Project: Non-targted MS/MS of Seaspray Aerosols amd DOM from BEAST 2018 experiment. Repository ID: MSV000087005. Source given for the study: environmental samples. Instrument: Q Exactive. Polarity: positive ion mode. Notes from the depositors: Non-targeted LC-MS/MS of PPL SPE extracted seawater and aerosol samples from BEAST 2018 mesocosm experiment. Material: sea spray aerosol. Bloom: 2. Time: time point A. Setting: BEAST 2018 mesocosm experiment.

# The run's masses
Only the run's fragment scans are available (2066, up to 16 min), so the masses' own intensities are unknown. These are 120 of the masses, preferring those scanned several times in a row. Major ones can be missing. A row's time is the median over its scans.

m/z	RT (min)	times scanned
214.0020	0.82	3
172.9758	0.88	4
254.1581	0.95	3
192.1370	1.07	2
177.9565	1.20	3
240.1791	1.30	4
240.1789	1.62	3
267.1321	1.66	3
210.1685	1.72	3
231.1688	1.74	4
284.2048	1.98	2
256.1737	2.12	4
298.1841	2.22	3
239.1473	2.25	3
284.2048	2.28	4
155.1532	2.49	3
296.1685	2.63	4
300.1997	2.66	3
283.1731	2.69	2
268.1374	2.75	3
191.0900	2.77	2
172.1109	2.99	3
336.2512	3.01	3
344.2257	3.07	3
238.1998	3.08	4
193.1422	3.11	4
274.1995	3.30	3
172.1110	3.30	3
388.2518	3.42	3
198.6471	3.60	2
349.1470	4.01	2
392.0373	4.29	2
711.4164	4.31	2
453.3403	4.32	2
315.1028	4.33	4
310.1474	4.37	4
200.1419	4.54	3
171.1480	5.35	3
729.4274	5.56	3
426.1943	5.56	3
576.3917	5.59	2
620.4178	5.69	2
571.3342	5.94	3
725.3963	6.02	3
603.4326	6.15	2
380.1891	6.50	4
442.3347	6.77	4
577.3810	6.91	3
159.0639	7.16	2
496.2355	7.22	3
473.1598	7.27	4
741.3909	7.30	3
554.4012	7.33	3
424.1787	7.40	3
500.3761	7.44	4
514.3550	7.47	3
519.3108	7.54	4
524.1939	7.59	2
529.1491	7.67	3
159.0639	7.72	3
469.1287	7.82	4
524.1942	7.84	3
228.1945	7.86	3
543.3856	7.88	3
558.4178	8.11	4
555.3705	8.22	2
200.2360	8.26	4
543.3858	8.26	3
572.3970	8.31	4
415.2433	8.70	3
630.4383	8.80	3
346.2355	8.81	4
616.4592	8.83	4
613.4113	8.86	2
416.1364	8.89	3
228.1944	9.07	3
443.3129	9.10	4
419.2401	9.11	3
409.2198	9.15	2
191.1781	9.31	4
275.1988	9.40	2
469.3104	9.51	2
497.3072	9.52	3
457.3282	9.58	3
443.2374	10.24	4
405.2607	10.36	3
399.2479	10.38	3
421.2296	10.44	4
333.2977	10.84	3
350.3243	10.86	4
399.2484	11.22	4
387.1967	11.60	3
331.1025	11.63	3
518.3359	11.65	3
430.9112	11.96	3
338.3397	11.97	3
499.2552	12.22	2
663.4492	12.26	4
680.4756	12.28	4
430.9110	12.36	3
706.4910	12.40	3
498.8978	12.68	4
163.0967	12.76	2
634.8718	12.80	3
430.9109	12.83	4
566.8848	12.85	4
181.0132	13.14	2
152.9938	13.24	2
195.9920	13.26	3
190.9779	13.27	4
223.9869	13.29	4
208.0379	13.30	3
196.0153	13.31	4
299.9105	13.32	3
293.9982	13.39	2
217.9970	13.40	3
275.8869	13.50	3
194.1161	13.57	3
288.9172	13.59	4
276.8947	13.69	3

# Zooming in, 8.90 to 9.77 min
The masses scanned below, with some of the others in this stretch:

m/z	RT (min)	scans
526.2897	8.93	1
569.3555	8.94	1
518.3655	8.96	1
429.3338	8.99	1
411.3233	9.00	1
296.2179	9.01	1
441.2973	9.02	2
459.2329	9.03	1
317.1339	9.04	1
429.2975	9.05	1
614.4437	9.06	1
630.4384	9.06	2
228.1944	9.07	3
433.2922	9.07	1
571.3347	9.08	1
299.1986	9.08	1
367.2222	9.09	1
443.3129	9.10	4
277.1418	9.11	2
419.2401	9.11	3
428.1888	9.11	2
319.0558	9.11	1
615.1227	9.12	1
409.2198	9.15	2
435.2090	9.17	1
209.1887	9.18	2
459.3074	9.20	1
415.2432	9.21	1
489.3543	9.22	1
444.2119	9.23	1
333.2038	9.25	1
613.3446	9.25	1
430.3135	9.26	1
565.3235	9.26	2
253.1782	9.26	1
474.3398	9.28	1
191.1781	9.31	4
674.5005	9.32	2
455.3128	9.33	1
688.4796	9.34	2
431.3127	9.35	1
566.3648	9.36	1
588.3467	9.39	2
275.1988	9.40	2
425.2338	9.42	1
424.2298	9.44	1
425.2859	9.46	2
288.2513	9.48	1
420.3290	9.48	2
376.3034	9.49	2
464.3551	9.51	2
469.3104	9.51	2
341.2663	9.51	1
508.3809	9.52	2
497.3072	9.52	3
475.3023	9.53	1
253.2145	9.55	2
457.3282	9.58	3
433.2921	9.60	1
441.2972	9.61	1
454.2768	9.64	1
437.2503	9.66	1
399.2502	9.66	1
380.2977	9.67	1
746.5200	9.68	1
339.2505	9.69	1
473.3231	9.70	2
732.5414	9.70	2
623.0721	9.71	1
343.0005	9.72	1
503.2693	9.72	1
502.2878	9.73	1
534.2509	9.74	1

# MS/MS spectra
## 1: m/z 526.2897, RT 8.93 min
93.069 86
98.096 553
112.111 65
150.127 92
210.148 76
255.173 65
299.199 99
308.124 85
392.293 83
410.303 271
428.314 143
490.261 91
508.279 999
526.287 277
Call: C27H45NO7P+; most likely C27H44NO7P as [M+H]+. No structure assigned.
Peaks: 93.069 C7H9+ | 98.096 C6H12N+ | 112.111 C7H14N+ | 150.127 C10H16N+ | 210.148 C12H20NO2+ | 255.173 C18H23O+ | 299.199 C20H27O2+ | 308.124 C12H23NO6P+ | 428.314 C27H42NO3+ (H3PO4 lost) | 508.279 C27H43NO6P+ (H2O lost) | 526.287 C27H45NO7P+ precursor

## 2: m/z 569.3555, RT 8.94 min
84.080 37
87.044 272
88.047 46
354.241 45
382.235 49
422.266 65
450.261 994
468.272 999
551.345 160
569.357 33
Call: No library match. Ranked ion formulas (unconfirmed): C33H49N2O6+ 0.74. Under C33H49N2O6+: fragment formulas: 551.345 C33H47N2O5+, 468.272 C28H38NO5+, 450.261 C28H36NO4+, 422.266 C27H36NO3+, 382.235 C24H32NO3+, 354.241 C23H32NO2+, 87.044 C4H7O2+. Precursor loses H2O to 551.345.

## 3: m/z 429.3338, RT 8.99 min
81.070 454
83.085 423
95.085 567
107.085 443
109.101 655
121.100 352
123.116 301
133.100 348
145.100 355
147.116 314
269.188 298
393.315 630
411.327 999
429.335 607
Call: The ion is C28H45O3+. Class: Steroids and steroid derivatives.
Peaks: 81.070 C6H9+ | 83.085 C6H11+ | 95.085 C7H11+ | 107.085 C8H11+ | 109.101 C8H13+ | 121.100 C9H13+ | 123.116 C9H15+ | 133.100 C10H13+ | 145.100 C11H13+ | 147.116 C11H15+ | 269.188 C19H25O+ (C9H20O2 lost) | 429.335 C28H45O3+ precursor

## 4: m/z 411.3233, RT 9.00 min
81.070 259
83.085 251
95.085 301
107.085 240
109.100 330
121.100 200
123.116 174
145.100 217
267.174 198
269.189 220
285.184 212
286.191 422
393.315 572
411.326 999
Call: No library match. Formula: undetermined. Small ions: 145.100 C11H13+, 123.116 C9H15+, 121.100 C9H13+, 109.100 C8H13+, 107.085 C8H11+, 95.085 C7H11+, 83.085 C6H11+, 81.070 C6H9+.

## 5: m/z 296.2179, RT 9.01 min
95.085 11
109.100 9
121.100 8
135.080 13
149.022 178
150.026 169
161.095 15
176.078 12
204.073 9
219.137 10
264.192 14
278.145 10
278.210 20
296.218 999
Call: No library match. Formula: undetermined. Small ions: 95.085 C7H11+.

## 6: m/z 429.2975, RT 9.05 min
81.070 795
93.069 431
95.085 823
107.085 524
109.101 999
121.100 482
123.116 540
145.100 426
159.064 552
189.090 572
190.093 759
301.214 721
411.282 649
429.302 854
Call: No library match. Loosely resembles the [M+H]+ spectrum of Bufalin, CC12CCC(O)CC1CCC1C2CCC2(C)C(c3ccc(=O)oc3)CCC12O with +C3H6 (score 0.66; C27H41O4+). Ranked ion formulas (unconfirmed): C27H41O4+ 0.81. Under C27H41O4+: assigned ions: 301.214 C20H29O2+, 189.090 C12H13O2+, 159.064 C7H11O4+, 145.100 C11H13+, 123.116 C9H15+, 121.100 C9H13+, 109.101 C8H13+, 107.085 C8H11+, 95.085 C7H11+, 93.069 C7H9+, 81.070 C6H9+.

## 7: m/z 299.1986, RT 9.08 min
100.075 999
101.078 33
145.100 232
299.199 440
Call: Ion formula probably C20H27O2+. The call may need more than this one scan. Much of the strong signal is not assigned to this ion.

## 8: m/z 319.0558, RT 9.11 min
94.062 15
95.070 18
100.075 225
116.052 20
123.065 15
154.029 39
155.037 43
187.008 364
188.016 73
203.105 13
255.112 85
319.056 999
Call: C10H20N2NaO2S3+; most likely C10H20N2O2S3 as [M+Na]+. No structure assigned.
Peaks: 94.062 C4H9NNa+ | 100.075 C5H10NO+ | 116.052 C5H10NS+ | 154.029 C5H9NNaOS+ (C5H11NOS2 lost) | 188.016 C5H11NNaOS2+ (C5H9NOS lost) | 255.112 C10H20N2NaO2S+ (S2 lost) | 319.056 C10H20N2NaO2S3+ precursor
Chance of each structure for C10H20N2O2S3 [M+Na]+: CCN(CC)C(=O)SSSC(=O)N(CC)CC (in silico): 20% | something else: 80%

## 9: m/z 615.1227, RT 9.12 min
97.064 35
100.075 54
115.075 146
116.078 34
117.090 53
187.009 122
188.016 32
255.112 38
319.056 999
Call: Elutes with scan 8, and together they fit one molecule, C10H20N2O2S3, as [M+Na]+ there and [2M+Na]+ here. From this scan alone: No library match. Formula: undetermined. Small ions: 117.090 C6H13O2+, 115.075 C6H11O2+, 100.075 C5H10NO+.

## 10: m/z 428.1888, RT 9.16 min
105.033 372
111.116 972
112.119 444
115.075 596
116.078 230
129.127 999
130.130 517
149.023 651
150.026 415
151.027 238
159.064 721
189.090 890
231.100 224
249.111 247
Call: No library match. Ranked ion formulas (unconfirmed): C20H30NO9+ 0.47. Small ions: 159.064 C7H11O4+, 129.127 C8H17O+, 115.075 C6H11O2+, 111.116 C8H15+.

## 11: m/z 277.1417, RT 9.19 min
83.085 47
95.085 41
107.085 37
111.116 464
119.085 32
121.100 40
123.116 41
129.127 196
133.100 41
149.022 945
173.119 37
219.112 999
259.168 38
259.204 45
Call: The ion is C16H21O4+.
Peaks: 83.085 C6H11+ (C10H10O4 lost) | 95.085 C7H11+ (C9H10O4 lost) | 111.116 C8H15+ (C8H6O4 lost) | 123.116 C9H15+ (C7H6O4 lost) | 129.127 C8H17O+ (C8H4O3 lost) | 133.100 C10H13+ (C6H8O4 lost) | 149.022 C8H5O3+ (C8H16O lost)
Chance of each structure for C16H22O5 [M+H-H2O]+: Mono(2-ethyl-5-hydroxyhexyl)phthalate, CCC(CCC(C)O)COC(=O)c1ccccc1C(=O)O: 18% | something else: 82%

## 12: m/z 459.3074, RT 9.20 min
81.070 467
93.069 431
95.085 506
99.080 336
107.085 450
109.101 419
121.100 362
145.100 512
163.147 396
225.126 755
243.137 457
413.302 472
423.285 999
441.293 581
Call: The ion is C28H43O5+.
Peaks: 81.070 C6H9+ | 93.069 C7H9+ | 95.085 C7H11+ | 99.080 C6H11O+ | 107.085 C8H11+ | 109.101 C8H13+ | 121.100 C9H13+ | 145.100 C11H13+ | 163.147 C12H19+ | 225.126 C16H17O+ | 243.137 C16H19O2+ | 413.302 C27H41O3+ (CH2O2 lost)

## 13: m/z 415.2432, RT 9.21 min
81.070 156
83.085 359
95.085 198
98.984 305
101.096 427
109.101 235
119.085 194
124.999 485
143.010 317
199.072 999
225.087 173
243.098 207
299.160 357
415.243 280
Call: Likely bis(2-butoxyethyl) 2-(3-hydroxybutoxy)ethyl phosphate, CCCCOCCOP(=O)(OCCOCCCC)OCCOCCC(C)O or a close isomer (C18H39O8P, [M+H]+). Class: Organic phosphoric acids and derivatives.
Peaks: 81.070 C6H9+ | 83.085 C6H11+ | 95.085 C7H11+ | 98.984 H4O4P+ | 101.096 C6H13O+ | 109.101 C8H13+ | 119.085 C9H11+ | 124.999 C2H6O4P+ | 143.010 C2H8O5P+ | 199.072 C6H16O5P+ | 225.087 C8H18O5P+ (C10H22O3 lost) | 243.098 C8H20O6P+ (C10H20O2 lost) | 299.160 C12H28O6P+ (C6H12O2 lost) | 415.243 C18H40O8P+ precursor

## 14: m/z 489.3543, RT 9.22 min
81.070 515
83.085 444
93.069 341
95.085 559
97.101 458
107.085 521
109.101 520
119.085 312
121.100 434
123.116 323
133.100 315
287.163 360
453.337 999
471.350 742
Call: The ion is C30H49O5+.
Peaks: 81.070 C6H9+ | 83.085 C6H11+ | 93.069 C7H9+ | 95.085 C7H11+ | 97.101 C7H13+ | 107.085 C8H11+ | 109.101 C8H13+ | 119.085 C9H11+ | 121.100 C9H13+ | 123.116 C9H15+ | 133.100 C10H13+

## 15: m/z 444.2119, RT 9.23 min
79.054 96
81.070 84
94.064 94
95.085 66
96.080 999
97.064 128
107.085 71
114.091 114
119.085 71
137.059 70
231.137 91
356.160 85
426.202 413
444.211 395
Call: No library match. Ranked ion formulas (unconfirmed): C21H35NO7P+ 0.87. The first would be C21H34NO7P as [M+H]+. Under C21H35NO7P+: peaks explained: 426.202 C21H33NO6P+, 356.160 C17H27NO5P+, 231.137 C15H19O2+, 137.059 C8H9O2+, 119.085 C9H11+, 114.091 C6H12NO+, 107.085 C8H11+, 97.064 C6H9O+, 96.080 C6H10N+, 95.085 C7H11+, 94.064 C6H8N+, 81.070 C6H9+, 79.054 C6H7+. Precursor loses H2O to 426.202.

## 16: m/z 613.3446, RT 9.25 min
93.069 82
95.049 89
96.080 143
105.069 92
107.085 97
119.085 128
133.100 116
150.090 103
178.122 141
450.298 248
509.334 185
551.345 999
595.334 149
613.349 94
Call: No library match. Ranked ion formulas (unconfirmed): C34H49N2O8+ 0.80. The first would be C34H48N2O8 as [M+H]+. Under C34H49N2O8+: peaks explained: 595.334 C34H47N2O7+, 551.345 C33H47N2O5+, 509.334 C31H45N2O4+, 450.298 C29H40NO3+, 178.122 C11H16NO+, 150.090 C9H12NO+, 133.100 C10H13+, 119.085 C9H11+, 107.085 C8H11+, 105.069 C8H9+, 96.080 C6H10N+, 95.049 C6H7O+, 93.069 C7H9+. Precursor loses H2O to 595.334.

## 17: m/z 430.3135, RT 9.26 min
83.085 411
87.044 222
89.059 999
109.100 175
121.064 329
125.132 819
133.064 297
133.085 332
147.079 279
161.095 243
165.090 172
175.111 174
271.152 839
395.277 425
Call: C23H44NO6+; most likely C23H40O6 as [M+NH4]+. No structure assigned. This scan alone may not settle the call.
Peaks: 83.085 C6H11+ | 87.044 C4H7O2+ | 109.100 C8H13+ | 121.064 C8H9O+ | 125.132 C9H17+ | 133.064 C9H9O+ | 147.079 C10H11O+ | 161.095 C11H13O+ | 165.090 C10H13O2+ | 175.111 C12H15O+ | 271.152 C14H23O5+ (C9H21NO lost) | 395.277 C23H39O5+ (H2O + NH3 lost)

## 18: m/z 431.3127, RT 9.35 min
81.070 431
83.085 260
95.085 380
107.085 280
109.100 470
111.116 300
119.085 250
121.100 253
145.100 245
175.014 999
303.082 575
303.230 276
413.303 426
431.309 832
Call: Ion formula probably C27H43O4+.
Peaks: 81.070 C6H9+ | 83.085 C6H11+ | 95.085 C7H11+ | 107.085 C8H11+ | 109.100 C8H13+ | 111.116 C8H15+ | 119.085 C9H11+ | 121.100 C9H13+ | 145.100 C11H13+ | 303.230 C20H31O2+ (C7H12O2 lost) | 413.303 C27H41O3+ (H2O lost) | 431.309 C27H43O4+ precursor

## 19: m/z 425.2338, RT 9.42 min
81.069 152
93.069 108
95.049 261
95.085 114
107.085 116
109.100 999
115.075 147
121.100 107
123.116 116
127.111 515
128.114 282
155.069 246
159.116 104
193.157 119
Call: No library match. Formula: undetermined. Small ions: 159.116 C12H15+, 155.069 C8H11O3+, 127.111 C8H15O+, 123.116 C9H15+, 121.100 C9H13+, 115.075 C6H11O2+, 109.100 C8H13+, 107.085 C8H11+, 95.085 C7H11+, 95.049 C6H7O+, 93.069 C7H9+, 81.069 C6H9+.

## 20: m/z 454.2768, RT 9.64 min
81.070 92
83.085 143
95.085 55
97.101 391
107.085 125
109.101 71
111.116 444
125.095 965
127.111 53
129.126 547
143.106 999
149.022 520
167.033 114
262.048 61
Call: C24H40NO7+; most likely C24H36O7 as [M+NH4]+. No structure assigned.
Peaks: 81.070 C6H9+ | 83.085 C6H11+ | 95.085 C7H11+ | 97.101 C7H13+ | 107.085 C8H11+ | 109.101 C8H13+ | 111.116 C8H15+ | 125.095 C8H13O+ | 127.111 C8H15O+ | 129.126 C8H17O+ | 143.106 C8H15O2+ | 149.022 C8H5O3+ | 167.033 C8H7O4+

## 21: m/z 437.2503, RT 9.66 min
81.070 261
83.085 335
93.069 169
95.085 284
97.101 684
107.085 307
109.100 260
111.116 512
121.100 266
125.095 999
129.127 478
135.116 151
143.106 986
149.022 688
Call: Elutes with scan 20, and together they fit one molecule, C24H36O7, as [M+NH4]+ there and [M+H]+ here. So this ion is probably C24H37O7+.
Peaks: 81.070 C6H9+ | 83.085 C6H11+ | 93.069 C7H9+ | 95.085 C7H11+ | 97.101 C7H13+ | 107.085 C8H11+ | 109.100 C8H13+ | 111.116 C8H15+ | 121.100 C9H13+ | 125.095 C8H13O+ | 129.127 C8H17O+ | 135.116 C10H15+ | 143.106 C8H15O2+ | 149.022 C8H5O3+

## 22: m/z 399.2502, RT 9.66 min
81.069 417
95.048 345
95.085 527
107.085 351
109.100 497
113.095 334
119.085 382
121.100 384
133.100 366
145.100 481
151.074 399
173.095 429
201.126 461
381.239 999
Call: The ion is C25H35O4+.
Peaks: 81.069 C6H9+ | 95.048 C6H7O+ | 95.085 C7H11+ | 107.085 C8H11+ | 109.100 C8H13+ | 113.095 C7H13O+ | 119.085 C9H11+ | 121.100 C9H13+ | 133.100 C10H13+ | 145.100 C11H13+ | 151.074 C9H11O2+ | 173.095 C12H13O+ | 201.126 C14H17O+ (C11H18O3 lost)
Chance of each structure for C25H34O4 [M+H]+: CC(=CC=CC(C)CCC=C(C)CC1OC(=O)C(C)=C1O)CCCc1ccoc1: 15% | something else: 85%

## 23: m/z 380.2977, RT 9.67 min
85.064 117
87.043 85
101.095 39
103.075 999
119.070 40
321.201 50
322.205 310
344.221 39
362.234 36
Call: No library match. Formula: undetermined. Small ions: 103.075 C5H11O2+, 87.043 C4H7O2+, 85.064 C5H9O+.

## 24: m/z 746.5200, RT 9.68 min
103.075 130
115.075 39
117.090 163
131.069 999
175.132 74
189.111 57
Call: C36H76NO14+; most likely C36H72O14 as [M+NH4]+. No structure assigned.
Peaks: 103.075 C5H11O2+ | 117.090 C6H13O2+ | 131.069 C6H11O3+ | 175.132 C9H19O3+ | 189.111 C9H17O4+
Chance of each structure for C36H72O14 [M+NH4]+: CC(O)COC(C)COC(C)COC(C)COC(C)COC(C)COC(C)COC(C)COC(C)COC(C)COC(C)COC(C)C(=O)O (in silico): 10% | CC(O)COC(C)COC(C)COC(C)COC(C)COC(C)COC(C)COC(C)COC(C)COC(C)COC(C)COCCC(=O)O: 5% | something else: 85%

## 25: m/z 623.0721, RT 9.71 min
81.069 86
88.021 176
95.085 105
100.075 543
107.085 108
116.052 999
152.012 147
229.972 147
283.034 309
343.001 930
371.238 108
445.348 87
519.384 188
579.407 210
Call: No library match. Formula: undetermined. Small ions: 107.085 C8H11+, 100.075 C5H10NO+, 95.085 C7H11+, 81.069 C6H9+.

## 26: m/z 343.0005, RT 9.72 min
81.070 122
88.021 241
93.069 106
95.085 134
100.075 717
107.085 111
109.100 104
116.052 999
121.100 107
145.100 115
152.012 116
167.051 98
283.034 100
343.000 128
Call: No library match. Ranked ion formulas (unconfirmed): C10H12N2NaO6S2+ 0.10. Small ions: 121.100 C9H13+, 109.100 C8H13+, 107.085 C8H11+, 100.075 C5H10NO+, 95.085 C7H11+, 93.069 C7H9+, 81.070 C6H9+.

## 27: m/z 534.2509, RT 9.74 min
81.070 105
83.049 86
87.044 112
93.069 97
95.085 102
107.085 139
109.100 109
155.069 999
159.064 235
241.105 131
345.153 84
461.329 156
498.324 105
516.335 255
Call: Tentatively CC1CC(=O)OC(C)CC(=O)OC(C)CC(=O)OC(C)CC(=O)OC(C)CC(=O)OC(C)CC(=O)O1 or a related isomer (C24H36O12, [M+NH4]+).
Peaks: 81.070 C6H9+ | 83.049 C5H7O+ | 87.044 C4H7O2+ | 93.069 C7H9+ | 95.085 C7H11+ | 107.085 C8H11+ | 109.100 C8H13+ | 155.069 C8H11O3+ | 159.064 C7H11O4+ | 241.105 C12H17O5+ | 345.153 C16H25O8+ (C8H15NO4 lost)
Chance of each structure for C24H36O12 [M+NH4]+: CC1CC(=O)OC(C)CC(=O)OC(C)CC(=O)OC(C)CC(=O)OC(C)CC(=O)OC(C)CC(=O)O1: 31% | CCC1OC(=O)C(CC)OC(=O)C(CC)OC(=O)C(CC)OC(=O)C(CC)OC(=O)C(CC)OC1=O: 5% | something else: 64%

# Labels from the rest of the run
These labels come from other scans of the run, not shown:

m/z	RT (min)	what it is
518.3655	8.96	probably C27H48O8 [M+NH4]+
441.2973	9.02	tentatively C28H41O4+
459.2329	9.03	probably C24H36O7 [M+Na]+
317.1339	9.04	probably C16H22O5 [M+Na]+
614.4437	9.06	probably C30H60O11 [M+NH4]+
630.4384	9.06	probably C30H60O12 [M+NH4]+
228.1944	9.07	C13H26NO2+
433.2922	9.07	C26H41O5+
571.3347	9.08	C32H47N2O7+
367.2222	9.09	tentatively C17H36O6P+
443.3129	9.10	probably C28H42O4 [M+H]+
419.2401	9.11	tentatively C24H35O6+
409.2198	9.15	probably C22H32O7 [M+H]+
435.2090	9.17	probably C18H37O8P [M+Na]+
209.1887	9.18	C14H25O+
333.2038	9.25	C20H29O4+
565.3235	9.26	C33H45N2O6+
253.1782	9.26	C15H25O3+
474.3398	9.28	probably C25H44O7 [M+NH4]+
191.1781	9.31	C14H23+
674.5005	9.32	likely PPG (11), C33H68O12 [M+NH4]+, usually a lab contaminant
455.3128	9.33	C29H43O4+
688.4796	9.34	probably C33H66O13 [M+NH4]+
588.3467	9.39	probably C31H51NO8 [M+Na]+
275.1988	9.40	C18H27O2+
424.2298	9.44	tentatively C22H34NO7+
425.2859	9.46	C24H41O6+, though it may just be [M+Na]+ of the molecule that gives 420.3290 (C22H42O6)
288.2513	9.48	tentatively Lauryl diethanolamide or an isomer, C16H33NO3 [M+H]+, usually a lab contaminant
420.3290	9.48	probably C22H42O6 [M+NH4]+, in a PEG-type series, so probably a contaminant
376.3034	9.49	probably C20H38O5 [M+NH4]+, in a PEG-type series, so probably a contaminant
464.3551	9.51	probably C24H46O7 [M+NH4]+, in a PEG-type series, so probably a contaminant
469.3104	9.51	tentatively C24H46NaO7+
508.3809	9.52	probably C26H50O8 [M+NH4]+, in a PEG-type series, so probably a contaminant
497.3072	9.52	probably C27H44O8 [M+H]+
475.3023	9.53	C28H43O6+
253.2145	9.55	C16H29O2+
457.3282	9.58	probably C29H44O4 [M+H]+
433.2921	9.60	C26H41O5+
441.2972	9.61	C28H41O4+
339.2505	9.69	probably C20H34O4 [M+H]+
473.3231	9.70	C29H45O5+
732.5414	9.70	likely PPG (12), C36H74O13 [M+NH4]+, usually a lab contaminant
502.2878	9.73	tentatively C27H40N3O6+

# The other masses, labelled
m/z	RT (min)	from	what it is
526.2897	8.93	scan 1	probably C27H44NO7P [M+H]+
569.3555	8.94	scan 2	unknown
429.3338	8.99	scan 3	C28H45O3+
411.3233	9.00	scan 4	unknown
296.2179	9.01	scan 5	unknown
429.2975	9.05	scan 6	unknown
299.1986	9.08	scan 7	tentatively C20H27O2+ (the spectrum may be mixed)
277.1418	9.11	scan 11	C16H21O4+
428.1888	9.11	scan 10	unknown
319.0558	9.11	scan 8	probably C10H20N2O2S3 [M+Na]+
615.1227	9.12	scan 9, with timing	probably [2M+Na]+ of the molecule that gives 319.0558 (C10H20N2O2S3)
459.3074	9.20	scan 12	C28H43O5+
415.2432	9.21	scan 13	likely bis(2-butoxyethyl) 2-(3-hydroxybutoxy)ethyl phosphate or an isomer, C18H39O8P [M+H]+, usually a lab contaminant
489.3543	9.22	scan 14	C30H49O5+
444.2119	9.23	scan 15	unknown
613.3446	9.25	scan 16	unknown
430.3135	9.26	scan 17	probably C23H40O6 [M+NH4]+
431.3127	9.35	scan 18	tentatively C27H43O4+
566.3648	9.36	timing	probably [M+H]+ of the molecule that gives 588.3467 (C31H51NO8)
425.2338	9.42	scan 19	unknown
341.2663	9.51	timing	probably [M+H-H2O]+ of the molecule that gives 376.3034 (C20H38O5), in a PEG-type series, so probably a contaminant
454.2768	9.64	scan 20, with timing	probably [M+NH4]+ of the molecule that gives 437.2503 (C24H36O7)
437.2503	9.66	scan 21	probably C24H36O7 [M+H]+
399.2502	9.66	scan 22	C25H35O4+
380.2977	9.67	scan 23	unknown
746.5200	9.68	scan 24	probably C36H72O14 [M+NH4]+
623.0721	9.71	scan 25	unknown
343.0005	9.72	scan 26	unknown
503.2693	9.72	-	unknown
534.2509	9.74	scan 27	tentatively CC1CC(=O)OC(C)CC(=O)OC(C)CC(=O)OC(C)CC(=O)OC(C)CC(=O)OC(C)CC(=O)O1 or an isomer, C24H36O12 [M+NH4]+, usually a lab contaminant

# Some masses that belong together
- At 9.11 min, 2 masses probably come from one molecule, C10H20N2O2S3: 319.0558 [M+Na]+ and 615.1227 [2M+Na]+.
- At 9.39 min, 2 masses probably come from one molecule, C31H51NO8: 588.3467 [M+Na]+ and 566.3648 [M+H]+.
- At 9.49 min, 2 masses probably come from one molecule, C20H38O5, in a PEG-type series, so probably a contaminant: 376.3034 [M+NH4]+ and 341.2663 [M+H-H2O]+.
- At 9.66 min, 2 masses probably come from one molecule, C24H36O7: 437.2503 [M+H]+ and 454.2768 [M+NH4]+.